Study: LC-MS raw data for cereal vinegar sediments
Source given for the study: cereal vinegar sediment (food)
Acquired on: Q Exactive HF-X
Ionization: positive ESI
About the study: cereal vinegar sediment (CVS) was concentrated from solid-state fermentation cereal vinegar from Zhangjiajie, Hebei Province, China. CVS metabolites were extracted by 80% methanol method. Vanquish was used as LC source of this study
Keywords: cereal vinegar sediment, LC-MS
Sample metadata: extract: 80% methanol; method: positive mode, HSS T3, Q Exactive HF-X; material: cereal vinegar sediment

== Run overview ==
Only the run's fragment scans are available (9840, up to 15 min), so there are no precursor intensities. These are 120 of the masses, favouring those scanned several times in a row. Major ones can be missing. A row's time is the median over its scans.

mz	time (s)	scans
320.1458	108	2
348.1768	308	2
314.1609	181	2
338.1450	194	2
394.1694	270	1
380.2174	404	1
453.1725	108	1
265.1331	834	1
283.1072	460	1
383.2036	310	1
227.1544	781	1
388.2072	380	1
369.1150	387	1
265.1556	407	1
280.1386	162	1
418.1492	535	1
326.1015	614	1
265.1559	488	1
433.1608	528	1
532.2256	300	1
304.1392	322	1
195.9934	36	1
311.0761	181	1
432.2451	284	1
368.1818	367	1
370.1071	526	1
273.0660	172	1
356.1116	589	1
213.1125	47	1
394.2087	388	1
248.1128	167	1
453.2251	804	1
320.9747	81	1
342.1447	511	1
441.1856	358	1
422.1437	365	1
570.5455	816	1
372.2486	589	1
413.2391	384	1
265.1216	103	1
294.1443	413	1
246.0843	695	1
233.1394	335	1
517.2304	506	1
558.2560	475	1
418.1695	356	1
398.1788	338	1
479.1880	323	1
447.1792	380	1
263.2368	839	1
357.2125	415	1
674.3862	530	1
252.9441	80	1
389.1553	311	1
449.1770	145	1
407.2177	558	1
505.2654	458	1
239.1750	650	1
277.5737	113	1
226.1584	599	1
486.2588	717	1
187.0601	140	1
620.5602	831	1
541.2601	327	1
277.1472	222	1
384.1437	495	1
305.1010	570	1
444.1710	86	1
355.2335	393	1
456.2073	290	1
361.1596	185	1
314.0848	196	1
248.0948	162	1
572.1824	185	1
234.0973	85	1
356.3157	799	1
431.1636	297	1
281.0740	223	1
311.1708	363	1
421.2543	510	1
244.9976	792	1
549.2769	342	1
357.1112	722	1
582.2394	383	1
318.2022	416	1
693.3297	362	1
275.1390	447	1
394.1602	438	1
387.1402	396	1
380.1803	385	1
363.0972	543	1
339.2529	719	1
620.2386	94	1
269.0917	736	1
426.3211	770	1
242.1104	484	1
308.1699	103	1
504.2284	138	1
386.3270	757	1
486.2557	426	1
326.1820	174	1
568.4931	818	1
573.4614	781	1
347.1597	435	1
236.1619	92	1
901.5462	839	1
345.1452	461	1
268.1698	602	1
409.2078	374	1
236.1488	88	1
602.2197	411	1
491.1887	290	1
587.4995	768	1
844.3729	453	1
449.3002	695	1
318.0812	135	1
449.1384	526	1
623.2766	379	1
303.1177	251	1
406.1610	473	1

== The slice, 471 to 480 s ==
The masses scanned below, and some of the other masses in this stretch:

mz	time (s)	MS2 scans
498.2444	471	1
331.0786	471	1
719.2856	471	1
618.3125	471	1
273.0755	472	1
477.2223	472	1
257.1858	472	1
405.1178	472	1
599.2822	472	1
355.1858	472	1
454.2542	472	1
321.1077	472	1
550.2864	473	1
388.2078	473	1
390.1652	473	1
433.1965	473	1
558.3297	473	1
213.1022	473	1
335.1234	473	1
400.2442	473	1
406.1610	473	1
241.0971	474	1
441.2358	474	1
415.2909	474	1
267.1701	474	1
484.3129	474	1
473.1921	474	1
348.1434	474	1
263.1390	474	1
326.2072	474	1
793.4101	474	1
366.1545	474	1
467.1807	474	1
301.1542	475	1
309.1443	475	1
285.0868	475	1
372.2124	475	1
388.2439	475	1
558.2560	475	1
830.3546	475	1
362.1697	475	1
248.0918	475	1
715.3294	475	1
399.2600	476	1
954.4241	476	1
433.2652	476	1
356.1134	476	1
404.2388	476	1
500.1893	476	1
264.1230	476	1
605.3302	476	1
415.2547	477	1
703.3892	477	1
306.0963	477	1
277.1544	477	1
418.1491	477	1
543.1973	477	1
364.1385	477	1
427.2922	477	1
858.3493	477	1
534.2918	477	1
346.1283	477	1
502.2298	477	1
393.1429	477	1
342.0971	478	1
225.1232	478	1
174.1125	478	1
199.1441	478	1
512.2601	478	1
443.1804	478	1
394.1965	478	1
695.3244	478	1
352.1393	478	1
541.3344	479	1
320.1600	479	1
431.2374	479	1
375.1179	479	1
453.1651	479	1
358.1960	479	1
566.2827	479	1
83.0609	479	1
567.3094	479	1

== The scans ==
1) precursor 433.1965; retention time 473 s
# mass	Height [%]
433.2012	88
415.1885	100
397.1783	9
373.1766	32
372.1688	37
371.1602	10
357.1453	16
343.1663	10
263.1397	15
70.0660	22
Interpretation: Tentative composition C22H29N2O7+. Estimated probability 0.84.
Peaks: m/z 70.0660 C4H8N+ | m/z 263.1397 C14H19N2O3+ | m/z 343.1663 C19H23N2O4+ | m/z 357.1453 C19H21N2O5+ | m/z 372.1688 C20H24N2O5+• | m/z 373.1766 C20H25N2O5+ | m/z 397.1783 C22H25N2O5+ | m/z 415.1885 C22H27N2O6+ | m/z 433.2012 C22H29N2O7+ precursor

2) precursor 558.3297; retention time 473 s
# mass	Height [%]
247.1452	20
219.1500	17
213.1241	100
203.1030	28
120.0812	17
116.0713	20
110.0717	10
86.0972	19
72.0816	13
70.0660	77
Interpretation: Low-mass fragments fit 120.0812 C8H10N+, 116.0713 C5H10NO2+, 110.0717 C5H8N3+, 86.0972 C5H12N+, 72.0816 C4H10N+, 70.0660 C4H8N+.

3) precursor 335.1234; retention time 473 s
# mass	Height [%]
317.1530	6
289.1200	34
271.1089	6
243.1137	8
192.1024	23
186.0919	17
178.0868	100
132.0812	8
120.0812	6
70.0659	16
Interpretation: Likely formula C16H18N2O6 ([M+H]+, ion C16H19N2O6+). Estimated probability 0.86.
Peaks: m/z 70.0659 C4H8N+ | m/z 120.0812 C8H10N+ | m/z 132.0812 C9H10N+ | m/z 178.0868 C10H12NO2+ | m/z 186.0919 C12H12NO+ | m/z 192.1024 C11H14NO2+ | m/z 243.1137 C14H15N2O2+ | m/z 271.1089 C15H15N2O3+ | m/z 289.1200 C15H17N2O4+

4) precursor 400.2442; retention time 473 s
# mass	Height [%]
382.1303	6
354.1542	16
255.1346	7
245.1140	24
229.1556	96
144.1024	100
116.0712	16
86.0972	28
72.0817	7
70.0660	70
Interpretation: Likely formula C19H33N3O6 ([M+H]+, ion C19H34N3O6+). Estimated probability 0.99.
Peaks: m/z 70.0660 C4H8N+ | m/z 72.0817 C4H10N+ | m/z 86.0972 C5H12N+ | m/z 116.0712 C5H10NO2+ | m/z 144.1024 C7H14NO2+ | m/z 229.1556 C11H21N2O3+ | m/z 245.1140 C10H17N2O5+ | m/z 255.1346 C12H19N2O4+

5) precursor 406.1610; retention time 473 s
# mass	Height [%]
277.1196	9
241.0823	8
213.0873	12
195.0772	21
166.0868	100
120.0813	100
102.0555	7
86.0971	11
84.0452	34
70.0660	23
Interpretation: The ion is C19H24N3O7+. Estimated probability 1.00.
Peaks: m/z 70.0660 C4H8N+ | m/z 84.0452 C4H6NO+ | m/z 86.0971 C5H12N+ | m/z 102.0555 C4H8NO2+ | m/z 120.0813 C8H10N+ | m/z 166.0868 C9H12NO2+ | m/z 195.0772 C9H11N2O3+ | m/z 213.0873 C9H13N2O4+ | m/z 241.0823 C10H13N2O5+ | m/z 277.1196 C14H17N2O4+

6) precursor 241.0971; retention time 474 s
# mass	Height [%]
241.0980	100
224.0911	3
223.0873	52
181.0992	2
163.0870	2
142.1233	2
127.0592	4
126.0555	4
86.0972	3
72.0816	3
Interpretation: Tentative composition C14H13N2O2+. Estimated probability 0.52.
Peaks: m/z 126.0555 C6H8NO2+ | m/z 223.0873 C14H11N2O+ | m/z 241.0980 C14H13N2O2+ precursor

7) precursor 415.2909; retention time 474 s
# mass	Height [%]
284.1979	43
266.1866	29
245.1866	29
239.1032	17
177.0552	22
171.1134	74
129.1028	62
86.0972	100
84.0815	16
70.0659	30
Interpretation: Likely formula C20H38N4O5 ([M+H]+, ion C20H39N4O5+). Estimated probability 1.00.
Peaks: m/z 70.0659 C4H8N+ | m/z 84.0815 C5H10N+ | m/z 86.0972 C5H12N+ | m/z 129.1028 C6H13N2O+ | m/z 171.1134 C8H15N2O2+ | m/z 177.0552 C10H9O3+ | m/z 245.1866 C12H25N2O3+ | m/z 266.1866 C14H24N3O2+ | m/z 284.1979 C14H26N3O3+

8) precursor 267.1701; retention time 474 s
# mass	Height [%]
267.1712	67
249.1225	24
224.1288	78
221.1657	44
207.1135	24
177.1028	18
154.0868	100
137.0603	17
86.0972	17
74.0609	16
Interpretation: The ion is C14H23N2O3+. Estimated probability 1.00.
Peaks: m/z 74.0609 C3H8NO+ | m/z 86.0972 C5H12N+ | m/z 137.0603 C8H9O2+ | m/z 154.0868 C8H12NO2+ | m/z 177.1028 C10H13N2O+ | m/z 207.1135 C11H15N2O2+ | m/z 221.1657 C13H21N2O+ | m/z 224.1288 C12H18NO3+ | m/z 267.1712 C14H23N2O3+ precursor

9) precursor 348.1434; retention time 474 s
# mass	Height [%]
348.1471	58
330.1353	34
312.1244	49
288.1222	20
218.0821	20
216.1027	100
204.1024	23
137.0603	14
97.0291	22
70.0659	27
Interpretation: The ion is C18H22NO6+. Estimated probability 0.99.
Peaks: m/z 70.0659 C4H8N+ | m/z 97.0291 C5H5O2+ | m/z 137.0603 C8H9O2+ | m/z 204.1024 C12H14NO2+ | m/z 216.1027 C13H14NO2+ | m/z 218.0821 C12H12NO3+ | m/z 312.1244 C18H18NO4+ | m/z 330.1353 C18H20NO5+ | m/z 348.1471 C18H22NO6+ precursor

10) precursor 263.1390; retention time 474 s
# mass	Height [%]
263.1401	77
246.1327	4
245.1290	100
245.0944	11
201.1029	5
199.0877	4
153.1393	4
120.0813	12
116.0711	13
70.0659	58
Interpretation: The ion is C14H19N2O3+. Estimated probability 0.99. Class: Carboxylic acids and derivatives.
Peaks: m/z 70.0659 C4H8N+ | m/z 116.0711 C5H10NO2+ | m/z 120.0813 C8H10N+ | m/z 201.1029 C12H13N2O+ | m/z 245.1290 C14H17N2O2+ | m/z 263.1401 C14H19N2O3+ precursor

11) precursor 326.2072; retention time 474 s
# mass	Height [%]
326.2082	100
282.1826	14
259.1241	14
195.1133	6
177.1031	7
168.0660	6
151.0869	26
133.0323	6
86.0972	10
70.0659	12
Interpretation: Tentative composition C16H28N3O4+. Another ion of the same compound would help confirm this. Estimated probability 0.73.
Peaks: m/z 70.0659 C4H8N+ | m/z 86.0972 C5H12N+ | m/z 151.0869 C8H11N2O+ | m/z 168.0660 C8H10NO3+ | m/z 177.1031 C10H13N2O+ | m/z 195.1133 C10H15N2O2+ | m/z 282.1826 C14H24N3O3+ | m/z 326.2082 C16H28N3O4+ precursor

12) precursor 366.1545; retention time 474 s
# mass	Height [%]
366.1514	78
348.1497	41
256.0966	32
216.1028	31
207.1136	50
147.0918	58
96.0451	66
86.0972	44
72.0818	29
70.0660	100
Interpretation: The ion is C18H24NO7+. Another ion of the same compound would help confirm this. Estimated probability 0.95.
Peaks: m/z 70.0660 C4H8N+ | m/z 72.0818 C4H10N+ | m/z 86.0972 C5H12N+ | m/z 96.0451 C5H6NO+ | m/z 216.1028 C13H14NO2+

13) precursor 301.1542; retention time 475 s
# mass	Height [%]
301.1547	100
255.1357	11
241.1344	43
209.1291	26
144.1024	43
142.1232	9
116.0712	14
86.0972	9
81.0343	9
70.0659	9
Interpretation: Tentative composition C17H21N2O3+. Another ion of the same compound would help confirm this. Estimated probability 0.59.
Peaks: m/z 70.0659 C4H8N+ | m/z 81.0343 C5H5O+ | m/z 86.0972 C5H12N+ | m/z 116.0712 C5H10NO2+ | m/z 142.1232 C8H16NO+ | m/z 144.1024 C7H14NO2+ | m/z 209.1291 C11H17N2O2+ | m/z 241.1344 C15H17N2O+ | m/z 301.1547 C17H21N2O3+ precursor

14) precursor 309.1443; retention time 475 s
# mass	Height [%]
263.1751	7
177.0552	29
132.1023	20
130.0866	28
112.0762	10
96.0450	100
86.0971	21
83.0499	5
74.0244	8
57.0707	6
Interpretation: Likely formula C15H20N2O5 ([M+H]+, ion C15H21N2O5+). Estimated probability 0.84.
Peaks: m/z 57.0707 C4H9+ | m/z 74.0244 C2H4NO2+ | m/z 83.0499 C5H7O+ | m/z 86.0971 C5H12N+ | m/z 96.0450 C5H6NO+ | m/z 112.0762 C6H10NO+ | m/z 130.0866 C6H12NO2+ | m/z 132.1023 C6H14NO2+ | m/z 177.0552 C10H9O3+

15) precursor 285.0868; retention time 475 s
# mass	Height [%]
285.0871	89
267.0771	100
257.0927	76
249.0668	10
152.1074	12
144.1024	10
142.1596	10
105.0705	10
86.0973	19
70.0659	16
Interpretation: Tentative composition C15H13N2O4+. Estimated probability 0.84.
Peaks: m/z 105.0705 C8H9+ | m/z 249.0668 C15H9N2O2+ | m/z 257.0927 C14H13N2O3+ | m/z 267.0771 C15H11N2O3+ | m/z 285.0871 C15H13N2O4+ precursor

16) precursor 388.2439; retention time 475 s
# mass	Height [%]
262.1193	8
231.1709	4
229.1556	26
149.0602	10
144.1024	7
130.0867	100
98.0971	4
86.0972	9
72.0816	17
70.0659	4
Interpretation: Likely formula C18H33N3O6 ([M+H]+, ion C18H34N3O6+). Estimated probability 0.80.
Peaks: m/z 72.0816 C4H10N+ | m/z 86.0972 C5H12N+ | m/z 98.0971 C6H12N+ | m/z 130.0867 C6H12NO2+ | m/z 144.1024 C7H14NO2+ | m/z 149.0602 C9H9O2+ | m/z 229.1556 C11H21N2O3+

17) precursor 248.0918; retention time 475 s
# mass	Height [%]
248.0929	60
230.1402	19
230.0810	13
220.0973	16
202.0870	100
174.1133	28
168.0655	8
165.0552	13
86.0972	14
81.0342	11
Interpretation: The ion is C13H14NO4+. Estimated probability 1.00.
Peaks: m/z 81.0342 C5H5O+ | m/z 165.0552 C9H9O3+ | m/z 168.0655 C8H10NO3+ | m/z 202.0870 C12H12NO2+ | m/z 220.0973 C12H14NO3+ | m/z 248.0929 C13H14NO4+ precursor

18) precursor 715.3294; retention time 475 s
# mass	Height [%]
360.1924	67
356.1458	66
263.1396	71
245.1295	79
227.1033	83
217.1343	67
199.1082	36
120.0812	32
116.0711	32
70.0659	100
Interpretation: Low-mass fragments fit 120.0812 C8H10N+, 116.0711 C5H10NO2+, 70.0659 C4H8N+.

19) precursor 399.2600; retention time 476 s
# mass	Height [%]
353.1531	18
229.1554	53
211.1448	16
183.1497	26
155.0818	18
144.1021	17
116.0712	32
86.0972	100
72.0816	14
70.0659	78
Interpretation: Likely formula C19H34N4O5 ([M+H]+, ion C19H35N4O5+). Estimated probability 0.94. Class: Polypeptides.
Peaks: m/z 70.0659 C4H8N+ | m/z 72.0816 C4H10N+ | m/z 86.0972 C5H12N+ | m/z 116.0712 C5H10NO2+ | m/z 144.1021 C7H14NO2+ | m/z 155.0818 C7H11N2O2+ | m/z 183.1497 C10H19N2O+ | m/z 211.1448 C11H19N2O2+ | m/z 229.1554 C11H21N2O3+
Candidates for C19H34N4O5 [M+H]+, with the chance of each: CCC(C)C(NC(=O)CN)C(=O)NC(C(=O)N1CCCC1C(=O)O)C(C)CC (in silico): 7% | CCC(C)C(NC(=O)CN)C(=O)NC(CC(C)C)C(=O)N1CCCC1C(=O)O (in silico): 6% | something else: 87%

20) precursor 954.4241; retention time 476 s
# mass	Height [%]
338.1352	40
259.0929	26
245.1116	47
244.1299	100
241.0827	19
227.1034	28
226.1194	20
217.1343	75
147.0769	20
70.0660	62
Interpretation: Low-mass fragments fit 147.0769 C5H11N2O3+, 70.0660 C4H8N+.

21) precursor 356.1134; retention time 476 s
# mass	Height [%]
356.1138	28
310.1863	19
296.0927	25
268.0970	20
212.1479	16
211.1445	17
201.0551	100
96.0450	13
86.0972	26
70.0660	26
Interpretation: Tentative formulas, best first: C19H18NO6+, score 0.36. Neutral losses: C2H4O2 to 296.0927. Low-mass fragments fit 96.0450 C5H6NO+, 86.0972 C5H12N+, 70.0660 C4H8N+.

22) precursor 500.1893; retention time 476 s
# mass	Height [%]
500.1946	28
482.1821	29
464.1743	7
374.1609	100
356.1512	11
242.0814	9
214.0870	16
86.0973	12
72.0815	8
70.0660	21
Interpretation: Tentative composition C26H30NO9+. Estimated probability 0.56.
Peaks: m/z 70.0660 C4H8N+ | m/z 72.0815 C4H10N+ | m/z 86.0973 C5H12N+ | m/z 214.0870 C13H12NO2+ | m/z 242.0814 C14H12NO3+ | m/z 356.1512 C20H22NO5+ | m/z 374.1609 C20H24NO6+ | m/z 482.1821 C26H28NO8+ | m/z 500.1946 C26H30NO9+ precursor

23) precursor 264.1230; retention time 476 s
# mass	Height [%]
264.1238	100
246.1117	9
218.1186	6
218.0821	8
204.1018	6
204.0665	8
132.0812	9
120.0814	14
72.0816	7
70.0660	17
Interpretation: Likely formula C14H17NO4 ([M+H]+, ion C14H18NO4+). Estimated probability 0.81.
Peaks: m/z 70.0660 C4H8N+ | m/z 72.0816 C4H10N+ | m/z 120.0814 C8H10N+ | m/z 132.0812 C9H10N+ | m/z 204.0665 C11H10NO3+ | m/z 218.0821 C12H12NO3+ | m/z 218.1186 C13H16NO2+ | m/z 264.1238 C14H18NO4+ precursor

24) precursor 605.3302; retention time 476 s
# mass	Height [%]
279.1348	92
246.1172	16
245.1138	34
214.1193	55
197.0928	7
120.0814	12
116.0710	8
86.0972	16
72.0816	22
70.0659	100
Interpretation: Likely formula C29H44N6O8 ([M+H]+, ion C29H45N6O8+). Estimated probability 0.98. Class: Polypeptides.
Peaks: m/z 70.0659 C4H8N+ | m/z 72.0816 C4H10N+ | m/z 86.0972 C5H12N+ | m/z 116.0710 C5H10NO2+ | m/z 120.0814 C8H10N+ | m/z 197.0928 C9H13N2O3+ | m/z 214.1193 C9H16N3O3+ | m/z 245.1138 C10H17N2O5+ | m/z 279.1348 C14H19N2O4+

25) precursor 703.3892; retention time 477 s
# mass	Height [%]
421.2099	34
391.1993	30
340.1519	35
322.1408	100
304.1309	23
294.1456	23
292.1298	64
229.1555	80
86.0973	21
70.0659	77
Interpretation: Low-mass fragments fit 86.0973 C5H12N+, 70.0659 C4H8N+.

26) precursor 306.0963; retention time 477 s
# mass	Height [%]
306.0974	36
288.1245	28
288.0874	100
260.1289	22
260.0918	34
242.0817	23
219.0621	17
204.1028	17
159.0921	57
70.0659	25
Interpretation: Tentative composition C15H16NO6+. Estimated probability 0.56.
Peaks: m/z 70.0659 C4H8N+ | m/z 204.1028 C12H14NO2+ | m/z 242.0817 C14H12NO3+ | m/z 288.0874 C15H14NO5+ | m/z 306.0974 C15H16NO6+ precursor

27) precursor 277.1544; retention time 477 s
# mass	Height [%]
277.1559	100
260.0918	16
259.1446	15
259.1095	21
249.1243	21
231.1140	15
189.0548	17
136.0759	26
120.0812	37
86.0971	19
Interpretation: Tentative composition C15H21N2O3+. Estimated probability 0.84.
Peaks: m/z 86.0971 C5H12N+ | m/z 120.0812 C8H10N+ | m/z 136.0759 C8H10NO+ | m/z 189.0548 C11H9O3+ | m/z 231.1140 C13H15N2O2+ | m/z 249.1243 C13H17N2O3+ | m/z 259.1446 C15H19N2O2+ | m/z 277.1559 C15H21N2O3+ precursor

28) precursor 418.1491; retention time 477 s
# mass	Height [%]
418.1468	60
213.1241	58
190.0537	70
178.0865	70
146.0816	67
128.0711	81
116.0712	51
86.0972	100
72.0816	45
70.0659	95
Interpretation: Low-mass fragments fit 146.0816 C6H12NO3+, 128.0711 C6H10NO2+, 116.0712 C5H10NO2+, 86.0972 C5H12N+, 72.0816 C4H10N+, 70.0659 C4H8N+.

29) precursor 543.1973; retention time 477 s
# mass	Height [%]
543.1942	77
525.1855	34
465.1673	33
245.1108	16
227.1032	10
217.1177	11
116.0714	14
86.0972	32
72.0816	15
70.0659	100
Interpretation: Low-mass fragments fit 116.0714 C5H10NO2+, 86.0972 C5H12N+, 72.0816 C4H10N+, 70.0659 C4H8N+.

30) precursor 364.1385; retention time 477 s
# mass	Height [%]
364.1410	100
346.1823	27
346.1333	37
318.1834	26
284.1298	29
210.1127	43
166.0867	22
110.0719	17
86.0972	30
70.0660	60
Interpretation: Tentative composition C18H22NO7+. Estimated probability 0.84.
Peaks: m/z 70.0660 C4H8N+ | m/z 86.0972 C5H12N+ | m/z 166.0867 C9H12NO2+ | m/z 210.1127 C11H16NO3+ | m/z 284.1298 C17H18NO3+ | m/z 364.1410 C18H22NO7+ precursor

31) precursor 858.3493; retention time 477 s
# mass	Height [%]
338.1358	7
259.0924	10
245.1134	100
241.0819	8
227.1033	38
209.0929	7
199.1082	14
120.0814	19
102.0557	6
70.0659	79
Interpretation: Low-mass fragments fit 120.0814 C8H10N+, 102.0557 C4H8NO2+, 70.0659 C4H8N+.

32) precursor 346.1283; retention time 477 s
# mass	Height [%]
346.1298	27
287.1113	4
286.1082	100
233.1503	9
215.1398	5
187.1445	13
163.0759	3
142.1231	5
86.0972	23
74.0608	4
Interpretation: Tentative composition C18H20NO6+. Estimated probability 0.84.
Peaks: m/z 86.0972 C5H12N+ | m/z 286.1082 C16H16NO4+ | m/z 346.1298 C18H20NO6+ precursor

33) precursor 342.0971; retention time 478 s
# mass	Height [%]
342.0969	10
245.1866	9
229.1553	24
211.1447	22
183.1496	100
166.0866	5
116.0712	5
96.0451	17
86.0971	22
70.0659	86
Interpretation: Low-mass fragments fit 116.0712 C5H10NO2+, 96.0451 C5H6NO+, 86.0971 C5H12N+, 70.0659 C4H8N+.

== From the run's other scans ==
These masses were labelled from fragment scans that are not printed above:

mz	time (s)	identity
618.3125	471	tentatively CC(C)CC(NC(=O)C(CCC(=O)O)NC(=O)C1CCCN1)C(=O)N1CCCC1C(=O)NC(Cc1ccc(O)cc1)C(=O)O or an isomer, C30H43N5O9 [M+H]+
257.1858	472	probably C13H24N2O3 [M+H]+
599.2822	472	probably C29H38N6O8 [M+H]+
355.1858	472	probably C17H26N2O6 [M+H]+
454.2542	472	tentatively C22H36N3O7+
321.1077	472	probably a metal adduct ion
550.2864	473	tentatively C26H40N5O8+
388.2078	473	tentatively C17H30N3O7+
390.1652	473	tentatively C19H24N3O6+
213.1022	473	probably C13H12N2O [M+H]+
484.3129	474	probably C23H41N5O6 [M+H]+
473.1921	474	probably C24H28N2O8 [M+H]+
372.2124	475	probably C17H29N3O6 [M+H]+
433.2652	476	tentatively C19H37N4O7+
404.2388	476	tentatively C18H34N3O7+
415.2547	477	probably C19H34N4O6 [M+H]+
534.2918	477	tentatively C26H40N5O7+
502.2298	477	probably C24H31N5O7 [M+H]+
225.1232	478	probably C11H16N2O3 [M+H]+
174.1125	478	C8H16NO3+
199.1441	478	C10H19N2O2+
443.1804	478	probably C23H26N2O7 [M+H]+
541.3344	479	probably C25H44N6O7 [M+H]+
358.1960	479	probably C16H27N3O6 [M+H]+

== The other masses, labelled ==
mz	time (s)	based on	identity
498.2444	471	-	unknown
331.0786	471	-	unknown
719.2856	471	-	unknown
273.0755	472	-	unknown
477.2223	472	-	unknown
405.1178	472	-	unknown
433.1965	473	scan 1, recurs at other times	tentatively C22H29N2O7+ (perhaps background, or a peak's tail)
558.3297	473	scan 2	unknown
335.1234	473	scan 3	probably C16H18N2O6 [M+H]+
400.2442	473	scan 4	probably C19H33N3O6 [M+H]+
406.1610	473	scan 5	C19H24N3O7+
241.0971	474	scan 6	tentatively C14H13N2O2+
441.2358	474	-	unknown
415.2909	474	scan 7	probably C20H38N4O5 [M+H]+
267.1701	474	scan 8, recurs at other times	C14H23N2O3+ (perhaps background, or a peak's tail)
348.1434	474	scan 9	C18H22NO6+
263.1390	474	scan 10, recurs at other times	C14H19N2O3+ (perhaps background, or a peak's tail)
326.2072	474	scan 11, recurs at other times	tentatively C16H28N3O4+ (perhaps background, or a peak's tail)
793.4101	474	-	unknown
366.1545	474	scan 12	probably C18H24NO7+
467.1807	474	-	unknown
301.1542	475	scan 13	tentatively C17H21N2O3+
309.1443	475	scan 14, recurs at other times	probably C15H20N2O5 [M+H]+ (perhaps background, or a peak's tail)
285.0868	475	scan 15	tentatively C15H13N2O4+
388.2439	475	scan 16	probably C18H33N3O6 [M+H]+
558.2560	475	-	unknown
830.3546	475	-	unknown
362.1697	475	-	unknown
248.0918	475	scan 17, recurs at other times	C13H14NO4+ (perhaps background, or a peak's tail)
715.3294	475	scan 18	unknown
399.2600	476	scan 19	probably C19H34N4O5 [M+H]+
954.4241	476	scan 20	unknown
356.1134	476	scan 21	unknown
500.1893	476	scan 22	tentatively C26H30NO9+
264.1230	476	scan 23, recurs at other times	probably C14H17NO4 [M+H]+ (perhaps background, or a peak's tail)
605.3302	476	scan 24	probably C29H44N6O8 [M+H]+
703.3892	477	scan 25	unknown
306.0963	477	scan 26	tentatively C15H16NO6+
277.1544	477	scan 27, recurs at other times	tentatively C15H21N2O3+ (perhaps background, or a peak's tail)
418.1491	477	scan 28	unknown
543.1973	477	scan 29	unknown
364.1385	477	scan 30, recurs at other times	tentatively C18H22NO7+ (perhaps background, or a peak's tail)
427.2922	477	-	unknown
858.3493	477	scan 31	unknown
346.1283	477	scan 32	tentatively C18H20NO6+
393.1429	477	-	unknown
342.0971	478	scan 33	unknown
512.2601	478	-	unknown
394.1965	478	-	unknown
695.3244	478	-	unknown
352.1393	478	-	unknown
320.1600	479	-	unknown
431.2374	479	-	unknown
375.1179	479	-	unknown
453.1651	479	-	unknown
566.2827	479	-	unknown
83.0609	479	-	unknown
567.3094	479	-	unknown